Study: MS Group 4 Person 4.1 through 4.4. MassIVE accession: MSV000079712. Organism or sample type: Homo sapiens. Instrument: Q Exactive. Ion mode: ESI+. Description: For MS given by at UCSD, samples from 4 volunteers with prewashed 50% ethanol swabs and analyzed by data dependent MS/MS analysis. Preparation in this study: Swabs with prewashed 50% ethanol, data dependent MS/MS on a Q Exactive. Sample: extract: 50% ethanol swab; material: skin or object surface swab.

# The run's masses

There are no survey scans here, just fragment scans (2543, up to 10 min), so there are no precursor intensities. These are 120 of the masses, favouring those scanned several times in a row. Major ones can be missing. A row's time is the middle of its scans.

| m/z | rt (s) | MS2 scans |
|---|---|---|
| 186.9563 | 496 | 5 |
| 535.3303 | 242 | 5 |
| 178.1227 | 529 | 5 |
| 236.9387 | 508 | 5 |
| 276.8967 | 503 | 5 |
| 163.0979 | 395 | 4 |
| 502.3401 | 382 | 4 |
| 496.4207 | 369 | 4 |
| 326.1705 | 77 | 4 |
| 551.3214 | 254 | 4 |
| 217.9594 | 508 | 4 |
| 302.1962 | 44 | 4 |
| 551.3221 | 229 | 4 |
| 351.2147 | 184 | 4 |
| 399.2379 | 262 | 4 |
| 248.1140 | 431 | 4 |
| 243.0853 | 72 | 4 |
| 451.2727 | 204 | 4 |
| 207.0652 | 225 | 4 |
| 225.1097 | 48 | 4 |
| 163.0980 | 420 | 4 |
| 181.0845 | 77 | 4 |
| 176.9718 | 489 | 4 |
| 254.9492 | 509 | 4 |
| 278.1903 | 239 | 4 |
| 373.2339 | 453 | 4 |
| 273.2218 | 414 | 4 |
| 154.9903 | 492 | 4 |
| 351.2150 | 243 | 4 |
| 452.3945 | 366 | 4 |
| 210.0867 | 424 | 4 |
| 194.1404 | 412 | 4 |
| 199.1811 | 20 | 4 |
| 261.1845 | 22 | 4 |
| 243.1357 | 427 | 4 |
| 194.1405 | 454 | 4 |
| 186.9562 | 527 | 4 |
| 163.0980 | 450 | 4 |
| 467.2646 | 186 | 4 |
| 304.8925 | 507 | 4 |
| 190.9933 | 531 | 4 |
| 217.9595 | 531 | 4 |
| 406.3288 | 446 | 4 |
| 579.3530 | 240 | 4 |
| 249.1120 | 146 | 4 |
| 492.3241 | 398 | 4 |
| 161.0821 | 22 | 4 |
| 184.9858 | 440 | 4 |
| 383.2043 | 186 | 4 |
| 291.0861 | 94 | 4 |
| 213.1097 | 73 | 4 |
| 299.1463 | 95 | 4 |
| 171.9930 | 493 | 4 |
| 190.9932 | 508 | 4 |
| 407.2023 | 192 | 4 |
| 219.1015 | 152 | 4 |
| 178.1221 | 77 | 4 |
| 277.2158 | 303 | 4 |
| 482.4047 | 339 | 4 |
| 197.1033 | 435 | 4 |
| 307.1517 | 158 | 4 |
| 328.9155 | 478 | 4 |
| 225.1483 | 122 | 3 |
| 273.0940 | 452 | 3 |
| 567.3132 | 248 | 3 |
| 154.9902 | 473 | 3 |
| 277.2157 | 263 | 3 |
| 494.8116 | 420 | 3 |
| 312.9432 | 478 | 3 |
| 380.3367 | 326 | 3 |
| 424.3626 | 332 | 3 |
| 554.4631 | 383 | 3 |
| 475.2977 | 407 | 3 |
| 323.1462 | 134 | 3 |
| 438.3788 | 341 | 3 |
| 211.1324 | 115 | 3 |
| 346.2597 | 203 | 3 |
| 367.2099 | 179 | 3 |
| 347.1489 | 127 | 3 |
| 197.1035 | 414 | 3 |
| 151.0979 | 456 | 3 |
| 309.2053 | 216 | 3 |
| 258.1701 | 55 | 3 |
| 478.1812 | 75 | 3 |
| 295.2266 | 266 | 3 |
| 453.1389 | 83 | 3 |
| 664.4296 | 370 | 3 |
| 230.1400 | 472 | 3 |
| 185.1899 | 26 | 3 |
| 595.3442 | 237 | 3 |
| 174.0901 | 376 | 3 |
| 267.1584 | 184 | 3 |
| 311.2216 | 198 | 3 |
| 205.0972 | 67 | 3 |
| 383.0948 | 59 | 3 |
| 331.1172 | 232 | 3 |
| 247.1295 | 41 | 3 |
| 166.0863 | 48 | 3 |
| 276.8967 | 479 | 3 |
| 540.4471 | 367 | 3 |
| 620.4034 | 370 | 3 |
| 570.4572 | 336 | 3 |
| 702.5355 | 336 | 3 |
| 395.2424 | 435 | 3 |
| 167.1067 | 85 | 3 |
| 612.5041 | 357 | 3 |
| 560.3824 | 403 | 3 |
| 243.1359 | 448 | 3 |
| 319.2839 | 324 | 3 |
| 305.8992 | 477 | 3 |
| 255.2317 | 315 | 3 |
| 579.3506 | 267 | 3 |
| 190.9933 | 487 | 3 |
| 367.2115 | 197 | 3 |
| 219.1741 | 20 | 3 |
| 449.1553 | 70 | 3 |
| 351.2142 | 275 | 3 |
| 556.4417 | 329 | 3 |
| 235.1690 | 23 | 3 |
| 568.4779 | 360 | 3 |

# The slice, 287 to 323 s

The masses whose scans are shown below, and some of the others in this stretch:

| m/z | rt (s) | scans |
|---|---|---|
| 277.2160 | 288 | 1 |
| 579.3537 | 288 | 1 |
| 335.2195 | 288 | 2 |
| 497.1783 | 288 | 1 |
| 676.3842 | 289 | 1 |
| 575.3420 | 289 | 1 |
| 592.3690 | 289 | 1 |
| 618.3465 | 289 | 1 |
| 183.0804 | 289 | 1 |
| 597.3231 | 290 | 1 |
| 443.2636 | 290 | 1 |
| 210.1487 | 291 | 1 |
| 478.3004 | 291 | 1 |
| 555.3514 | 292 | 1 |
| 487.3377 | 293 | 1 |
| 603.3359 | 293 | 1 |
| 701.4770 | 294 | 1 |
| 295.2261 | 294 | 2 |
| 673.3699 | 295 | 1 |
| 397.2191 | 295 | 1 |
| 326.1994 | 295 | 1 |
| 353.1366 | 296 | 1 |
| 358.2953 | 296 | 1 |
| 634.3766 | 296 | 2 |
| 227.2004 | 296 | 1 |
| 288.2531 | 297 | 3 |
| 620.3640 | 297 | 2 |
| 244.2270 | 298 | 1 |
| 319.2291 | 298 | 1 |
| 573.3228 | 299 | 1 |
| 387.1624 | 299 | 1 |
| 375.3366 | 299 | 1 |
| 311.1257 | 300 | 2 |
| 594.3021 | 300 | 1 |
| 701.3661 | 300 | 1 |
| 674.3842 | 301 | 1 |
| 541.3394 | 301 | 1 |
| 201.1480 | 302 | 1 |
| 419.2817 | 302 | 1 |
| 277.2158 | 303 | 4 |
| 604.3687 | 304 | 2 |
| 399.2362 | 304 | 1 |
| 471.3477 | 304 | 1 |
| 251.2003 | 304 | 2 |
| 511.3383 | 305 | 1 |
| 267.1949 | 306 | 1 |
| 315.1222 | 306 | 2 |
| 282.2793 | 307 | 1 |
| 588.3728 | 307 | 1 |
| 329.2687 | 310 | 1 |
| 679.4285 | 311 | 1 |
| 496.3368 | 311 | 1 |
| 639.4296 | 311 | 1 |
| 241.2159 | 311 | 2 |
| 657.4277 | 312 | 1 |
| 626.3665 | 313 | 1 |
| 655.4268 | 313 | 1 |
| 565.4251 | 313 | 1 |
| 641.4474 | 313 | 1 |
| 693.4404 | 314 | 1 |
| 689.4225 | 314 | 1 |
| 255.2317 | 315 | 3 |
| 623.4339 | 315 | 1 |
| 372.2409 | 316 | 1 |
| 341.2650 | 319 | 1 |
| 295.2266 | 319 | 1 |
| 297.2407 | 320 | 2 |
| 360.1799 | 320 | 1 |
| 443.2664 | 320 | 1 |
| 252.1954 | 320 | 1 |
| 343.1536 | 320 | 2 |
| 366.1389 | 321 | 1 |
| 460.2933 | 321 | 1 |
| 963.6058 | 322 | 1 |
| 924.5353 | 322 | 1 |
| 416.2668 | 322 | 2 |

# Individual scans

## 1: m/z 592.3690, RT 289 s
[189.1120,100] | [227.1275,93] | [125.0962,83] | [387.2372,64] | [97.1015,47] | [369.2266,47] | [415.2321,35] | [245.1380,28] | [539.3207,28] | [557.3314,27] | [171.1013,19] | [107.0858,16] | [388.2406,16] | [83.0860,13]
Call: Ion C29H54NO11+, likely [M+NH4]+ of C29H50O11; structure open.
Peak formulas, by exact mass:
- m/z 83.0860 C6H11+
- m/z 97.1015 C7H13+
- m/z 107.0858 C8H11+
- m/z 125.0962 C8H13O+
- m/z 171.1013 C9H15O3+
- m/z 189.1120 C9H17O4+
- m/z 227.1275 C12H19O4+
- m/z 245.1380 C12H21O5+
- m/z 369.2266 C20H33O6+
- m/z 387.2372 C20H35O7+
- m/z 415.2321 C21H35O8+
- m/z 539.3207 C29H47O9+ (2 H2O + NH3 lost)
- m/z 557.3314 C29H49O10+ (H2O + NH3 lost)

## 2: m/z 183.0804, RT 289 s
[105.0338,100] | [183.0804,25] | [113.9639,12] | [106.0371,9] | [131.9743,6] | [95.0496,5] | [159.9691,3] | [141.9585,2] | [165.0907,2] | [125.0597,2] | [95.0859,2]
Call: Tentatively Benzophenone, O=C(c1ccccc1)c1ccccc1 or a related isomer (C13H10O, [M+H]+). Class: Benzene and substituted derivatives.
Peak formulas, by exact mass:
- m/z 95.0496 C6H7O+ (C7H4 lost)
- m/z 105.0338 C7H5O+ (C6H6 lost)
- m/z 183.0804 precursor
Candidates for C13H10O [M+H]+, with the chance of each:
- Benzophenone, O=C(c1ccccc1)c1ccccc1: 0.48
- something else: 0.52

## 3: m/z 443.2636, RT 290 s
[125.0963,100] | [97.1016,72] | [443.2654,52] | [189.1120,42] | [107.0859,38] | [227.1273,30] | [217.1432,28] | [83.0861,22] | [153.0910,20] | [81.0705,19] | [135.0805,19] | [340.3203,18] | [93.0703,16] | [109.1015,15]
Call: Composition C23H39O8+; not identified further.
Peak formulas, by exact mass:
- m/z 81.0705 C6H9+
- m/z 83.0861 C6H11+
- m/z 93.0703 C7H9+
- m/z 97.1016 C7H13+
- m/z 107.0859 C8H11+
- m/z 109.1015 C8H13+
- m/z 125.0963 C8H13O+
- m/z 135.0805 C9H11O+
- m/z 153.0910 C9H13O2+
- m/z 189.1120 C9H17O4+
- m/z 217.1432 C11H21O4+
- m/z 227.1273 C12H19O4+
- m/z 443.2654 precursor

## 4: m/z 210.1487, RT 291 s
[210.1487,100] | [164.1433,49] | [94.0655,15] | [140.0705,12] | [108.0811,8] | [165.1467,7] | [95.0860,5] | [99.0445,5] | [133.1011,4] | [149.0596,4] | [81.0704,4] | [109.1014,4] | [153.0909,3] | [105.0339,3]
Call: Composition C12H20NO2+; not identified further.
Peak formulas, by exact mass:
- m/z 81.0704 C6H9+
- m/z 94.0655 C6H8N+
- m/z 95.0860 C7H11+
- m/z 99.0445 C5H7O2+
- m/z 105.0339 C7H5O+
- m/z 108.0811 C7H10N+
- m/z 109.1014 C8H13+
- m/z 133.1011 C10H13+ (C2H7NO2 lost)
- m/z 140.0705 C7H10NO2+ (C5H10 lost)
- m/z 153.0909 C9H13O2+ (C3H7N lost)
- m/z 164.1433 C11H18N+ (CH2O2 lost)
- m/z 210.1487 precursor

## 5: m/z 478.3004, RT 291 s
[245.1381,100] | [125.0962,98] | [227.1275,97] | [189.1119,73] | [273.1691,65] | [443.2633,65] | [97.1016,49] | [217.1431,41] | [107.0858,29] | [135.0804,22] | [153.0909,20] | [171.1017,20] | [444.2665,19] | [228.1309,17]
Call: Ion C23H44NO9+, likely [M+NH4]+ of C23H40O9; structure open.
Peak formulas, by exact mass:
- m/z 97.1016 C7H13+
- m/z 107.0858 C8H11+
- m/z 125.0962 C8H13O+
- m/z 135.0804 C9H11O+
- m/z 153.0909 C9H13O2+
- m/z 171.1017 C9H15O3+
- m/z 189.1119 C9H17O4+
- m/z 217.1431 C11H21O4+
- m/z 227.1275 C12H19O4+
- m/z 245.1381 C12H21O5+
- m/z 273.1691 C14H25O5+
- m/z 443.2633 C23H39O8+ (H2O + NH3 lost)
Candidates for C23H40O9 [M+NH4]+, with the chance of each:
- CCOC(=O)CCCCCCCC(=O)OCC(O)COC(=O)CCCCCCCC(=O)O (in silico): 0.08
- CCOC(=O)CCCCCCCC(=O)OCC(CO)OC(=O)CCCCCCCC(=O)O (in silico): 0.06
- CCOC(=O)CCCCCCCC(=O)OC(CO)COC(=O)CCCCCCCC(=O)O (in silico): 0.03
- something else: 0.83

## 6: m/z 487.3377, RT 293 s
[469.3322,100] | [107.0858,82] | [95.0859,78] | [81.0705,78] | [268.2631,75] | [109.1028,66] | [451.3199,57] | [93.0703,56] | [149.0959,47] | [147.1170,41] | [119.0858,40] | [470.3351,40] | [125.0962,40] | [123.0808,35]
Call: Low-mass fragments fit 149.0959 C10H13O+, 147.1170 C11H15+, 125.0962 C8H13O+, 123.0808 C8H11O+, 119.0858 C9H11+, 107.0858 C8H11+, 95.0859 C7H11+, 93.0703 C7H9+, 81.0705 C6H9+. Formula: undetermined. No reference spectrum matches.

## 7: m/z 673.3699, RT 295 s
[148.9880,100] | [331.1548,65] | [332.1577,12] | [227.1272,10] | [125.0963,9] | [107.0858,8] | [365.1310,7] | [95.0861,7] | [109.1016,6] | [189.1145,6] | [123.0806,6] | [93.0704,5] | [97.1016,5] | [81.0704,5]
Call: Low-mass fragments fit 125.0963 C8H13O+, 123.0806 C8H11O+, 109.1016 C8H13+, 107.0858 C8H11+, 97.1016 C7H13+, 95.0861 C7H11+, 93.0704 C7H9+, 81.0704 C6H9+. Formula: undetermined. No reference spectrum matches.

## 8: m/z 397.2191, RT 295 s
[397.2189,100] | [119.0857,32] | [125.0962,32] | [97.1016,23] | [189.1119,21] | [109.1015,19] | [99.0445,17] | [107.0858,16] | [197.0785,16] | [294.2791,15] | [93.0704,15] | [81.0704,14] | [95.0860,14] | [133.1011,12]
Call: Tentative composition C19H34NaO7+. The call may need more than this one scan.
Peak formulas, by exact mass:
- m/z 81.0704 C6H9+
- m/z 93.0704 C7H9+
- m/z 95.0860 C7H11+
- m/z 97.1016 C7H13+
- m/z 99.0445 C5H7O2+
- m/z 107.0858 C8H11+
- m/z 109.1015 C8H13+
- m/z 119.0857 C9H11+
- m/z 125.0962 C8H13O+
- m/z 133.1011 C10H13+
- m/z 189.1119 C9H17O4+
- m/z 197.0785 C8H14NaO4+
- m/z 397.2189 precursor

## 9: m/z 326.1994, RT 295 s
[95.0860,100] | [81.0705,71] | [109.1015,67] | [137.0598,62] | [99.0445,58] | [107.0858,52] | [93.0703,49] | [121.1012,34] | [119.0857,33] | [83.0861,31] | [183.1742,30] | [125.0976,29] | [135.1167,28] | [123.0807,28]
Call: Candidate ion formulas, none certain: C14H32NO5S+, score 0.74. If C14H32NO5S+: peaks explained: 183.1742 C12H23O+, 137.0598 C8H9O2+, 135.1167 C10H15+, 123.0807 C8H11O+, 121.1012 C9H13+, 119.0857 C9H11+, 109.1015 C8H13+, 107.0858 C8H11+, 99.0445 C5H7O2+, 95.0860 C7H11+, 93.0703 C7H9+, 83.0861 C6H11+, 81.0705 C6H9+. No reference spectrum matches.

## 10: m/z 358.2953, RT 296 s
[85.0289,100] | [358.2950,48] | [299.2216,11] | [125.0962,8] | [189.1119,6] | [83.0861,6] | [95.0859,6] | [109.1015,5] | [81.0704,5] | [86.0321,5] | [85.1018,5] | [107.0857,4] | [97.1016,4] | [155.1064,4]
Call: acylcarnitine; CAR 13:0; C20H39NO4; [M+H]+.
Peak formulas, by exact mass:
- m/z 81.0704 C6H9+
- m/z 83.0861 C6H11+
- m/z 85.0289 C4H5O2+
- m/z 85.1018 C6H13+
- m/z 95.0859 C7H11+
- m/z 97.1016 C7H13+
- m/z 107.0857 C8H11+
- m/z 109.1015 C8H13+
- m/z 125.0962 C8H13O+
- m/z 189.1119 C9H17O4+
- m/z 299.2216 C17H31O4+ (C3H9N lost)
- m/z 358.2950 precursor

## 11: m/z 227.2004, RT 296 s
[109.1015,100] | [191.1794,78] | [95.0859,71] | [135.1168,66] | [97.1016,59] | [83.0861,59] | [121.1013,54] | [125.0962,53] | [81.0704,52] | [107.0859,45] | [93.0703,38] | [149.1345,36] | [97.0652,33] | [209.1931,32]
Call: Composition C14H27O2+; not identified further.
Peak formulas, by exact mass:
- m/z 81.0704 C6H9+
- m/z 83.0861 C6H11+
- m/z 93.0703 C7H9+
- m/z 95.0859 C7H11+
- m/z 97.0652 C6H9O+
- m/z 97.1016 C7H13+
- m/z 107.0859 C8H11+
- m/z 109.1015 C8H13+
- m/z 121.1013 C9H13+
- m/z 125.0962 C8H13O+
- m/z 191.1794 C14H23+ (2 H2O lost)

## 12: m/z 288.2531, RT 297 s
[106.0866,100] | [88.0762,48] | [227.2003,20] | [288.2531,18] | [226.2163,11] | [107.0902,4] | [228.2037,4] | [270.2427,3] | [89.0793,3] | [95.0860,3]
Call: Composition C16H34NO3+; not identified further. Class: Fatty Acyls.
Peak formulas, by exact mass:
- m/z 88.0762 C4H10NO+
- m/z 106.0866 C4H12NO2+
- m/z 226.2163 C14H28NO+ (C2H6O2 lost)
- m/z 227.2003 C14H27O2+ (C2H7NO lost)
- m/z 288.2531 precursor

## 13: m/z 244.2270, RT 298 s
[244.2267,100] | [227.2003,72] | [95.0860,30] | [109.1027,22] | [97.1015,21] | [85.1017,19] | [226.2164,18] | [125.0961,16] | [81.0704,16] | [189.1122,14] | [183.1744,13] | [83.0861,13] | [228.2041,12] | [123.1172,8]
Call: Tentatively N-lauroylethanolamine, CCCCCCCCCCCC(=O)NCCO or a related isomer (C14H29NO2, [M+H]+).
Peak formulas, by exact mass:
- m/z 81.0704 C6H9+
- m/z 83.0861 C6H11+
- m/z 85.1017 C6H13+
- m/z 95.0860 C7H11+
- m/z 97.1015 C7H13+
- m/z 123.1172 C9H15+
- m/z 125.0961 C8H13O+
- m/z 183.1744 C12H23O+ (C2H7NO lost)
- m/z 226.2164 C14H28NO+ (H2O lost)
- m/z 227.2003 C14H27O2+ (NH3 lost)
- m/z 244.2267 precursor

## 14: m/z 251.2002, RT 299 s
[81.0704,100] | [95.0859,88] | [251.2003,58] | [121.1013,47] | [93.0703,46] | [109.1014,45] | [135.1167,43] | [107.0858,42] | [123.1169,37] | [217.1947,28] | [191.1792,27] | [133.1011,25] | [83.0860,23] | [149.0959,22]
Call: Composition C16H27O2+; not identified further.
Peak formulas, by exact mass:
- m/z 81.0704 C6H9+
- m/z 83.0860 C6H11+
- m/z 93.0703 C7H9+
- m/z 95.0859 C7H11+
- m/z 107.0858 C8H11+
- m/z 109.1014 C8H13+
- m/z 121.1013 C9H13+
- m/z 123.1169 C9H15+
- m/z 133.1011 C10H13+
- m/z 135.1167 C10H15+
- m/z 149.0959 C10H13O+
- m/z 191.1792 C14H23+ (C2H4O2 lost)
- m/z 251.2003 precursor

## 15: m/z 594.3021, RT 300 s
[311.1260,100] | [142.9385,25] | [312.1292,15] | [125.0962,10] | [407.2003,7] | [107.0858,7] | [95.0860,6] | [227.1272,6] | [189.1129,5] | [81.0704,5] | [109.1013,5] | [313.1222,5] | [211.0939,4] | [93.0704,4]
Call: Low-mass fragments fit 125.0962 C8H13O+, 107.0858 C8H11+, 95.0860 C7H11+. Formula: undetermined. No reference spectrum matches.

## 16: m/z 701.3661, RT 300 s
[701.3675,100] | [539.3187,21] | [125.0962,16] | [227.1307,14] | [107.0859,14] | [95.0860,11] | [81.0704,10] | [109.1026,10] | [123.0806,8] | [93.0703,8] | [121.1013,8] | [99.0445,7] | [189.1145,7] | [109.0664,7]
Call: Low-mass fragments fit 125.0962 C8H13O+, 123.0806 C8H11O+, 121.1013 C9H13+, 107.0859 C8H11+, 99.0445 C5H7O2+, 95.0860 C7H11+, 93.0703 C7H9+, 81.0704 C6H9+. Formula: undetermined. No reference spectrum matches.

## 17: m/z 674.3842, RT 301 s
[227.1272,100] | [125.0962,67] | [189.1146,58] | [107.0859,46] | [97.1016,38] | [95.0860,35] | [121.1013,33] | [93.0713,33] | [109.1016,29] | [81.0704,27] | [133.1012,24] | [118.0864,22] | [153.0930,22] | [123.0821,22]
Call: Tentative composition C31H53N7NaO8+. The call may need more than this one scan.
Peak formulas, by exact mass:
- m/z 81.0704 C6H9+
- m/z 95.0860 C7H11+
- m/z 97.1016 C7H13+
- m/z 107.0859 C8H11+
- m/z 109.1016 C8H13+
- m/z 118.0864 C5H12NO2+
- m/z 121.1013 C9H13+
- m/z 125.0962 C8H13O+
- m/z 133.1012 C10H13+

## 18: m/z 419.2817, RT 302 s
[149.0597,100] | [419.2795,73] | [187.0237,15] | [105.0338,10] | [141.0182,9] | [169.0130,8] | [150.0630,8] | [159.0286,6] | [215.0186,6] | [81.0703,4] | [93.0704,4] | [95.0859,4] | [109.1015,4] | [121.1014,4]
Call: Candidate ion formulas, none certain: C22H43O5S+, score 0.21. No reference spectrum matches.

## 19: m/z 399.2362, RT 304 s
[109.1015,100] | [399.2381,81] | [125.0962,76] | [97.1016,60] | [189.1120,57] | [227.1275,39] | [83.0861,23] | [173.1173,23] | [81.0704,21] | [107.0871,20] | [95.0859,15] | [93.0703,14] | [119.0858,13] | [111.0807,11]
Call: Composition C21H35O7+; not identified further. Possibly formed in the source.
Peak formulas, by exact mass:
- m/z 81.0704 C6H9+
- m/z 83.0861 C6H11+
- m/z 93.0703 C7H9+
- m/z 95.0859 C7H11+
- m/z 97.1016 C7H13+
- m/z 109.1015 C8H13+
- m/z 111.0807 C7H11O+
- m/z 119.0858 C9H11+
- m/z 125.0962 C8H13O+
- m/z 173.1173 C9H17O3+
- m/z 189.1120 C9H17O4+
- m/z 227.1275 C12H19O4+
- m/z 399.2381 precursor

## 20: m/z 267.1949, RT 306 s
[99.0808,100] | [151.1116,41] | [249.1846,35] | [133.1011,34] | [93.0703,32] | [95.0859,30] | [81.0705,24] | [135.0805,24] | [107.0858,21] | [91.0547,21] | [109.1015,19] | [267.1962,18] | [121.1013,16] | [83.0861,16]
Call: Composition C16H27O3+; not identified further.
Peak formulas, by exact mass:
- m/z 81.0705 C6H9+
- m/z 83.0861 C6H11+
- m/z 91.0547 C7H7+
- m/z 93.0703 C7H9+
- m/z 95.0859 C7H11+
- m/z 99.0808 C6H11O+
- m/z 107.0858 C8H11+
- m/z 109.1015 C8H13+
- m/z 121.1013 C9H13+
- m/z 133.1011 C10H13+
- m/z 135.0805 C9H11O+
- m/z 151.1116 C10H15O+
- m/z 249.1846 C16H25O2+ (H2O lost)
- m/z 267.1962 precursor

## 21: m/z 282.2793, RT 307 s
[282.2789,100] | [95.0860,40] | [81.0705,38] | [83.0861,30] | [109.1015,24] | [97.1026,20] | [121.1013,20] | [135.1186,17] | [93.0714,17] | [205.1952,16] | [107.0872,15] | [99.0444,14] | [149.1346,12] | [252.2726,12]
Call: Composition C18H36NO+; not identified further.
Peak formulas, by exact mass:
- m/z 81.0705 C6H9+
- m/z 83.0861 C6H11+
- m/z 95.0860 C7H11+
- m/z 109.1015 C8H13+
- m/z 121.1013 C9H13+
- m/z 205.1952 C15H25+
- m/z 282.2789 precursor

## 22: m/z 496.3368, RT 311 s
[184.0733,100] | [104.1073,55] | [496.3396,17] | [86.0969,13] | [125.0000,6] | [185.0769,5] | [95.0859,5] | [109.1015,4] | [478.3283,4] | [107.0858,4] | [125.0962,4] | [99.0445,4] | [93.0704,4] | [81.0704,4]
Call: Low-mass fragments fit 104.1073 C5H14NO+, 86.0969 C5H12N+. Formula: undetermined. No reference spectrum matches.

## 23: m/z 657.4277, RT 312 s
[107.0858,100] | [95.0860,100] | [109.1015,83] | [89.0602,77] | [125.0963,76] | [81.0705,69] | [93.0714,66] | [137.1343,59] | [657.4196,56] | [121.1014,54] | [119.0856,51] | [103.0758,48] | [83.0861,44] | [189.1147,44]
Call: Low-mass fragments fit 125.0963 C8H13O+, 121.1014 C9H13+, 119.0856 C9H11+, 109.1015 C8H13+, 107.0858 C8H11+, 103.0758 C5H11O2+, 95.0860 C7H11+, 89.0602 C4H9O2+, 83.0861 C6H11+, 81.0705 C6H9+. Formula: undetermined. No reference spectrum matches.

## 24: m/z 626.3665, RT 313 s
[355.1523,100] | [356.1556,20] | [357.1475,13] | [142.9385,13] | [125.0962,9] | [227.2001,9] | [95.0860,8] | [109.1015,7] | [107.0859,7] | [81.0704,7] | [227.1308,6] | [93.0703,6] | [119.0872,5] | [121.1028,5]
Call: Low-mass fragments fit 125.0962 C8H13O+, 109.1015 C8H13+, 107.0859 C8H11+, 95.0860 C7H11+, 93.0703 C7H9+, 81.0704 C6H9+. Formula: undetermined. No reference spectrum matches.

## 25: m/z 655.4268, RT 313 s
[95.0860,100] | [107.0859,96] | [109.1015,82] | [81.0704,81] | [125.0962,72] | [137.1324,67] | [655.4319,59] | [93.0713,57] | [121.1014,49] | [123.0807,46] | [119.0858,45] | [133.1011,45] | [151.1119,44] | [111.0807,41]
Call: Low-mass fragments fit 151.1119 C10H15O+, 137.1324 C10H17+, 133.1011 C10H13+, 125.0962 C8H13O+, 123.0807 C8H11O+, 121.1014 C9H13+, 119.0858 C9H11+, 111.0807 C7H11O+, 109.1015 C8H13+, 107.0859 C8H11+, 95.0860 C7H11+, 81.0704 C6H9+. Formula: undetermined. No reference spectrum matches.

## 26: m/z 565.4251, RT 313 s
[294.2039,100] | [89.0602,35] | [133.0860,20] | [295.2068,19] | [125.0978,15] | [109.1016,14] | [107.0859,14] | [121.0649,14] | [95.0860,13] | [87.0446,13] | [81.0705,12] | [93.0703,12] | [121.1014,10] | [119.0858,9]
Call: Low-mass fragments fit 133.0860 C6H13O3+, 121.1014 C9H13+, 121.0649 C8H9O+, 119.0858 C9H11+, 109.1016 C8H13+, 107.0859 C8H11+, 95.0860 C7H11+, 93.0703 C7H9+, 89.0602 C4H9O2+, 87.0446 C4H7O2+, 81.0705 C6H9+. Formula: undetermined. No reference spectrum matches.

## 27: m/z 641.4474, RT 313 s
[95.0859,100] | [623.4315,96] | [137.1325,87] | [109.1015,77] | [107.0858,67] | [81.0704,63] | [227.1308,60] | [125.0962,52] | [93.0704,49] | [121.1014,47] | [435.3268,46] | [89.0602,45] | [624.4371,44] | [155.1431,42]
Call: Tentatively CCCCCCCCCCCC(=O)OCCOCCOCCOCCOCCOCCOCCOCCOCCOCCO or a related isomer (C32H64O12, [M+H]+). A better scan would help confirm this.
Peak formulas, by exact mass:
- m/z 81.0704 C6H9+
- m/z 89.0602 C4H9O2+
- m/z 93.0704 C7H9+
- m/z 95.0859 C7H11+
- m/z 107.0858 C8H11+
- m/z 109.1015 C8H13+
- m/z 121.1014 C9H13+
- m/z 125.0962 C8H13O+
- m/z 137.1325 C10H17+
- m/z 155.1431 C10H19O+

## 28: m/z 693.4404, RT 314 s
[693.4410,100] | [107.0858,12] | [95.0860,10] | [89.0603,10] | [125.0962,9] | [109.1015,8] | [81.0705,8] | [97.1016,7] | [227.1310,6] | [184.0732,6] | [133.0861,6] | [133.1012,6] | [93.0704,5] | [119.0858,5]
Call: Low-mass fragments fit 133.1012 C10H13+, 133.0861 C6H13O3+, 125.0962 C8H13O+, 119.0858 C9H11+, 109.1015 C8H13+, 107.0858 C8H11+, 97.1016 C7H13+, 95.0860 C7H11+, 93.0704 C7H9+, 89.0603 C4H9O2+, 81.0705 C6H9+. Formula: undetermined. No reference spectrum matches.

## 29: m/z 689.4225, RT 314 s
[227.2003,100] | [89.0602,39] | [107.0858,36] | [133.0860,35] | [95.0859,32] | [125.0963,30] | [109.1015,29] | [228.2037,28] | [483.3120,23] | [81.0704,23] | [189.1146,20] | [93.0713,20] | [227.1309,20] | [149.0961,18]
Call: Low-mass fragments fit 149.0961 C10H13O+, 133.0860 C6H13O3+, 125.0963 C8H13O+, 109.1015 C8H13+, 107.0858 C8H11+, 95.0859 C7H11+, 89.0602 C4H9O2+, 81.0704 C6H9+. Formula: undetermined. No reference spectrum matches.

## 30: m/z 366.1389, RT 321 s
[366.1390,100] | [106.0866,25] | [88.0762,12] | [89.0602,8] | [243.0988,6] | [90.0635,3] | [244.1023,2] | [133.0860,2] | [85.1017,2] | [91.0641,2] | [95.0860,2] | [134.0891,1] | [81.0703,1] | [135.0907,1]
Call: Low-mass fragments fit 133.0860 C6H13O3+, 106.0866 C4H12NO2+, 95.0860 C7H11+, 89.0602 C4H9O2+, 88.0762 C4H10NO+, 85.1017 C6H13+, 81.0703 C6H9+. Formula: undetermined. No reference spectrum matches.

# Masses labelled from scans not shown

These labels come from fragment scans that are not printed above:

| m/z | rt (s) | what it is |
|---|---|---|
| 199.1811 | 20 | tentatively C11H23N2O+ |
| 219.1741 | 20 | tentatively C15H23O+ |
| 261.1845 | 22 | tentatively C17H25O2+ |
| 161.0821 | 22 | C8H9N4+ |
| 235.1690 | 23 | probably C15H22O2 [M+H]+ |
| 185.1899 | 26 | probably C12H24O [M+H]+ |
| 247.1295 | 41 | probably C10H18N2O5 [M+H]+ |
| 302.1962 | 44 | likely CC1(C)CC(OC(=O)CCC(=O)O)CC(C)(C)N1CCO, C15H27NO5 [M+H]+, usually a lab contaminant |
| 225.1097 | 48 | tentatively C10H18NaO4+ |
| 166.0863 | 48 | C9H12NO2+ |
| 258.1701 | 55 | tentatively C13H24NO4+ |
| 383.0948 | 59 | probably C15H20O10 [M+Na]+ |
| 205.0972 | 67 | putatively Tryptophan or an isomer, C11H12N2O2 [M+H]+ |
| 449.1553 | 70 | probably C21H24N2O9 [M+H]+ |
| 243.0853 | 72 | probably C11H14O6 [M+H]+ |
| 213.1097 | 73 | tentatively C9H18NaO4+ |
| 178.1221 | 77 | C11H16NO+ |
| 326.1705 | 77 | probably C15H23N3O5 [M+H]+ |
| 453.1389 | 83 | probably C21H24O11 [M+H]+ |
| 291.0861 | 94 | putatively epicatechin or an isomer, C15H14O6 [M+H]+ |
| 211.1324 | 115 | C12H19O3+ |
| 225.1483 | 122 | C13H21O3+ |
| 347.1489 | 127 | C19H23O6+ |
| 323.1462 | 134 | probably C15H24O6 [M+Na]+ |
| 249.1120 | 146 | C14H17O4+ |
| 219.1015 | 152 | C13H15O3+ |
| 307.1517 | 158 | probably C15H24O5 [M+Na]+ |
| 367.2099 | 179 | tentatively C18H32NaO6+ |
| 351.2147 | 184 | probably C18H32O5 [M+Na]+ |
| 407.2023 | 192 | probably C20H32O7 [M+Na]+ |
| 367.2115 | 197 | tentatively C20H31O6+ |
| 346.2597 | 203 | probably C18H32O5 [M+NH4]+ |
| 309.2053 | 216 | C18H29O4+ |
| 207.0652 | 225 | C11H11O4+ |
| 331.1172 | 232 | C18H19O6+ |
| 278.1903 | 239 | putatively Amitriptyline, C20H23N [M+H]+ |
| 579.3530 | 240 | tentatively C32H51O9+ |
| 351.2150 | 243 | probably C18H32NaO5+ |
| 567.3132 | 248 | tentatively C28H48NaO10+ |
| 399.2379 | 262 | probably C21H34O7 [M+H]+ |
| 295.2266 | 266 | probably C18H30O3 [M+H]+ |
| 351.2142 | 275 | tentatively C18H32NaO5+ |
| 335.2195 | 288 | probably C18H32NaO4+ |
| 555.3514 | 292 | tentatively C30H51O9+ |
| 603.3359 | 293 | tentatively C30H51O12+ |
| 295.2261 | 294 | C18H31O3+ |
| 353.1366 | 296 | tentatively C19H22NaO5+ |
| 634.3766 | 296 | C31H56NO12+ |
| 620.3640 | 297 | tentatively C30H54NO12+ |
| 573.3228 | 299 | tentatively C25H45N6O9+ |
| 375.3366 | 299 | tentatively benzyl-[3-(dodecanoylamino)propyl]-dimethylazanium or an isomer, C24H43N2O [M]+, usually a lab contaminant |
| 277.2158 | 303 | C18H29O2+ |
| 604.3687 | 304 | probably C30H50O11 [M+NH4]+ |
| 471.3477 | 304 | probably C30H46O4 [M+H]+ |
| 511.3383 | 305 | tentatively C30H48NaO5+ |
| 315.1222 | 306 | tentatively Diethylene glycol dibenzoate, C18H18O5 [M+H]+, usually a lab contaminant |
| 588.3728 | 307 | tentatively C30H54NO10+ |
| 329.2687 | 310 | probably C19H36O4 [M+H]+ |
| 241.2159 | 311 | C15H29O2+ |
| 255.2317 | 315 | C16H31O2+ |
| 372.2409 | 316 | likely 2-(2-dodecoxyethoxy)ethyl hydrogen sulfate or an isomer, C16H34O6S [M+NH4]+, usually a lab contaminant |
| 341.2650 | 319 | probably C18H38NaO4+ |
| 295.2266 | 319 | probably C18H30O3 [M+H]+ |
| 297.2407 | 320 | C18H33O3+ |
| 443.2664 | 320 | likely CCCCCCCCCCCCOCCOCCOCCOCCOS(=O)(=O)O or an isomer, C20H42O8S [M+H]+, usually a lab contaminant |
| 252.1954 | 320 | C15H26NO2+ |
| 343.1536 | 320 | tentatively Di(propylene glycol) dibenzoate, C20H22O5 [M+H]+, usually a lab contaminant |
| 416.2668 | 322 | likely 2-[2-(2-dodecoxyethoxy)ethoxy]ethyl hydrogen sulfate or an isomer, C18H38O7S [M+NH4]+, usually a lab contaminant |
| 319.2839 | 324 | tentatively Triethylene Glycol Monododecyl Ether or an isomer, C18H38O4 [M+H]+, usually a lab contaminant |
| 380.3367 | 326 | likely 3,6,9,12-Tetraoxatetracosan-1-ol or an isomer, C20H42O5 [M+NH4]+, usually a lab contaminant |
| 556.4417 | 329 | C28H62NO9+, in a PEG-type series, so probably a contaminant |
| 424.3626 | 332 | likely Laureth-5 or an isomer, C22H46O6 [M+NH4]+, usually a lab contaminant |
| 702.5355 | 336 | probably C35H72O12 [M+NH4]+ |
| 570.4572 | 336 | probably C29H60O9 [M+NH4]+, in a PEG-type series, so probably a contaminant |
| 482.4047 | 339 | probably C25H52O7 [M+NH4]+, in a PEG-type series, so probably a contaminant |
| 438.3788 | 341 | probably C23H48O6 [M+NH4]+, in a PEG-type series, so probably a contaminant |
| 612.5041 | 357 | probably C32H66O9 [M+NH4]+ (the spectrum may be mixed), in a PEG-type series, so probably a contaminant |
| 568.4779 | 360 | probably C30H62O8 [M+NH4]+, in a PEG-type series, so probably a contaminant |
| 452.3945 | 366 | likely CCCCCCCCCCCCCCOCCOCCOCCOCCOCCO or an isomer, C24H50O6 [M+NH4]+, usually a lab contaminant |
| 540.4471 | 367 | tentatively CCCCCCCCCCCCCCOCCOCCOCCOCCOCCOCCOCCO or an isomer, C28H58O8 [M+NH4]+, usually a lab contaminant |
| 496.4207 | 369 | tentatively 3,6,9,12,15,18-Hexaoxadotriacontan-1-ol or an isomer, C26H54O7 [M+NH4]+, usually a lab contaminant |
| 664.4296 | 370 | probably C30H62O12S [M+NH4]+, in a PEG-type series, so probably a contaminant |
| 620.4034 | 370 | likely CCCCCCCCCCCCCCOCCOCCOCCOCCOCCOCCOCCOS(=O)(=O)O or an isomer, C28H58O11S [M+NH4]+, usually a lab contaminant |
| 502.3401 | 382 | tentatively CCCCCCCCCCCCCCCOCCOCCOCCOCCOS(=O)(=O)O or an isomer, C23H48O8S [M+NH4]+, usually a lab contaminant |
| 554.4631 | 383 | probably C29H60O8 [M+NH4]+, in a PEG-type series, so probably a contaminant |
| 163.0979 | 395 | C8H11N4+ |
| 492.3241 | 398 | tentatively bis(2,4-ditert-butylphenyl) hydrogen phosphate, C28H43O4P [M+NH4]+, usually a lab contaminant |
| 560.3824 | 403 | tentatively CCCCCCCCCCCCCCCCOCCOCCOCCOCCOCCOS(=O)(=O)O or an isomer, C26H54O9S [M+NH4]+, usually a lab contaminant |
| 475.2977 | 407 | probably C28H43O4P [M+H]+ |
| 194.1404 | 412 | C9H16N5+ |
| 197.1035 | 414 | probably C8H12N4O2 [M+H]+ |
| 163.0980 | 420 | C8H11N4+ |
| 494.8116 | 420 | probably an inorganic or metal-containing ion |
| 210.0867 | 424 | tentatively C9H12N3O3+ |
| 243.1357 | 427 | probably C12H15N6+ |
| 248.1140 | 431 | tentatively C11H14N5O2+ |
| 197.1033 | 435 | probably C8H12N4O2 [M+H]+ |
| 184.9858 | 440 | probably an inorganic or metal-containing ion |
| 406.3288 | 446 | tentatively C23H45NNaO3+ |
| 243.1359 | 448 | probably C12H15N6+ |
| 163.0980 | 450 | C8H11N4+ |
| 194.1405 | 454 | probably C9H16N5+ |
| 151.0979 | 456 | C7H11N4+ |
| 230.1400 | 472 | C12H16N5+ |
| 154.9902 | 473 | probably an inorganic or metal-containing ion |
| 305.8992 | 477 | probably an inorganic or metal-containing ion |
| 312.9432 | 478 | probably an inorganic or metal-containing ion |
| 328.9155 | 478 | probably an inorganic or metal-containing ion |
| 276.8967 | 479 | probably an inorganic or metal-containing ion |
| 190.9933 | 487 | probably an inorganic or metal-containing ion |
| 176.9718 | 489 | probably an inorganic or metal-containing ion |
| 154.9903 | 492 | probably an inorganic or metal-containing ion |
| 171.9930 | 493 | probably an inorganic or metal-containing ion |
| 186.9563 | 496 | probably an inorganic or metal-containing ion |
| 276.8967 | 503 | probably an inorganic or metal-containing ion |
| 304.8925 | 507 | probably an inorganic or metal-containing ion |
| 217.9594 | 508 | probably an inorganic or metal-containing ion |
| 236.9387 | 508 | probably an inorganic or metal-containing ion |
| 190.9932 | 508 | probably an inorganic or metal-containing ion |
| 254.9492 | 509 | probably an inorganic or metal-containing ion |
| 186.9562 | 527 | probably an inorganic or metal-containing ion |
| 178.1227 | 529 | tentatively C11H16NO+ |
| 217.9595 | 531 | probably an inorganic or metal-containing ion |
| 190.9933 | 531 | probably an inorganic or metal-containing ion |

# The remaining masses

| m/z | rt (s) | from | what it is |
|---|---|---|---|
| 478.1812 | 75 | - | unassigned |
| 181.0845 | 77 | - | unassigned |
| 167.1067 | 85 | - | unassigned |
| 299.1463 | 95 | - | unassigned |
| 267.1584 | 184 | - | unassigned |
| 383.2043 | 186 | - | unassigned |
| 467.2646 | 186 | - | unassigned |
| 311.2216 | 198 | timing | probably [M+H-H2O]+ of the molecule that gives 346.2597 (C18H32O5) |
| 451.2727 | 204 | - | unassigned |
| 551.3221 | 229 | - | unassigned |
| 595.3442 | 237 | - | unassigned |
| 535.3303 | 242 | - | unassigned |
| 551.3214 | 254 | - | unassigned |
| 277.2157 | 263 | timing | probably [M+H-H2O]+ of the molecule that gives 295.2266 (C18H30O3) |
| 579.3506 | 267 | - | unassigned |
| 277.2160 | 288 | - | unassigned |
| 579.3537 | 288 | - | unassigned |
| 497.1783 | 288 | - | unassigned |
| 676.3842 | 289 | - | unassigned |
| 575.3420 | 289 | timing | probably [M+H]+ of the molecule that gives 592.3690 (C29H50O11) |
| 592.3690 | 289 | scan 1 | probably C29H50O11 [M+NH4]+ |
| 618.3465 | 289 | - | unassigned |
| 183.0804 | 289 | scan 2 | tentatively Benzophenone or an isomer, C13H10O [M+H]+, usually a lab contaminant |
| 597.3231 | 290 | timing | probably [M+Na]+ of the molecule that gives 592.3690 (C29H50O11) |
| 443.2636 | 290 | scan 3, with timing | probably [M+H-H2O]+ of the molecule that gives 478.3004 (C23H40O9) |
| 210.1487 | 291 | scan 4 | C12H20NO2+ |
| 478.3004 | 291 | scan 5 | probably C23H40O9 [M+NH4]+ |
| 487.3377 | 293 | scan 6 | unassigned |
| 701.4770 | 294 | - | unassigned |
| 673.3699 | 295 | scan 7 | unassigned |
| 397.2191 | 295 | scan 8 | tentatively C19H34NaO7+ |
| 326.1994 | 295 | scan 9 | unassigned |
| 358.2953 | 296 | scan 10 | CAR 13:0, C20H39NO4 [M+H]+ |
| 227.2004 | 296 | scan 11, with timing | probably [M+H-NH3]+ of the molecule that gives 244.2270 (tentatively N-lauroylethanolamine or an isomer) |
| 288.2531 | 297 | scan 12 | C16H34NO3+ |
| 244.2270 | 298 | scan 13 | tentatively N-lauroylethanolamine or an isomer, C14H29NO2 [M+H]+ |
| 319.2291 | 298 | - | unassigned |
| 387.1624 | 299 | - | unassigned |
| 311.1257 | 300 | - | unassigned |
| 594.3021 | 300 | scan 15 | unassigned |
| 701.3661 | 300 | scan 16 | unassigned |
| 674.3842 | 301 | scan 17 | tentatively C31H53N7NaO8+ |
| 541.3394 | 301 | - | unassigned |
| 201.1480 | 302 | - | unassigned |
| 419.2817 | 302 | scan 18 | unassigned |
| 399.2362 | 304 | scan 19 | C21H35O7+ |
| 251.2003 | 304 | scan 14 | C16H27O2+ |
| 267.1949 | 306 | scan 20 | C16H27O3+ |
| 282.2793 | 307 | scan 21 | C18H36NO+ |
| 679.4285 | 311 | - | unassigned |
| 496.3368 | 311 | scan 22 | unassigned |
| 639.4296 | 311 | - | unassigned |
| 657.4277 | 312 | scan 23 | unassigned |
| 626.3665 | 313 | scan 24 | unassigned |
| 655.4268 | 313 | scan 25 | unassigned |
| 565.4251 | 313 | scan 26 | unassigned |
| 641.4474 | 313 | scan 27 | tentatively CCCCCCCCCCCC(=O)OCCOCCOCCOCCOCCOCCOCCOCCOCCOCCO or an isomer, C32H64O12 [M+H]+, usually a lab contaminant |
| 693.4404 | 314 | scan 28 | unassigned |
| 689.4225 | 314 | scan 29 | unassigned |
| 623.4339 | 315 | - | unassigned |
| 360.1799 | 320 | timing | probably [M+NH4]+ of the molecule that gives 343.1536 (tentatively Di(propylene glycol) dibenzoate), usually a lab contaminant |
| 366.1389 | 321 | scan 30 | unassigned |
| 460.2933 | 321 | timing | probably [M+NH4]+ of the molecule that gives 443.2664 (likely CCCCCCCCCCCCOCCOCCOCCOCCOS(=O)(=O)O or an isomer), usually a lab contaminant |
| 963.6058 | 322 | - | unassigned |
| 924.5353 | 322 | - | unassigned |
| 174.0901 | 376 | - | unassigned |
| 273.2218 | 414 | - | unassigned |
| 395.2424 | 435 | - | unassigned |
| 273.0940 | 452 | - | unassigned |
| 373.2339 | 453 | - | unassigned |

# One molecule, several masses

- At 203 s, 2 masses probably come from one molecule, C18H32O5: 346.2597 [M+NH4]+ and 311.2216 [M+H-H2O]+.
- At 266 s, 2 masses probably come from one molecule, C18H30O3: 295.2266 [M+H]+ and 277.2157 [M+H-H2O]+.
- At 289 s, 3 masses probably come from one molecule, C29H50O11: 592.3690 [M+NH4]+, 575.3420 [M+H]+ and 597.3231 [M+Na]+.
- At 291 s, 2 masses probably come from one molecule, C23H40O9: 478.3004 [M+NH4]+ and 443.2636 [M+H-H2O]+.
- At 298 s, 2 masses probably come from one molecule, tentatively N-lauroylethanolamine or an isomer (C14H29NO2): 244.2270 [M+H]+ and 227.2004 [M+H-NH3]+.
- At 320 s, 2 masses probably come from one molecule, likely CCCCCCCCCCCCOCCOCCOCCOCCOS(=O)(=O)O or an isomer (C20H42O8S), usually a lab contaminant: 443.2664 [M+H]+ and 460.2933 [M+NH4]+.
- At 320 s, 2 masses probably come from one molecule, tentatively Di(propylene glycol) dibenzoate (C20H22O5), usually a lab contaminant: 343.1536 [M+H]+ and 360.1799 [M+NH4]+.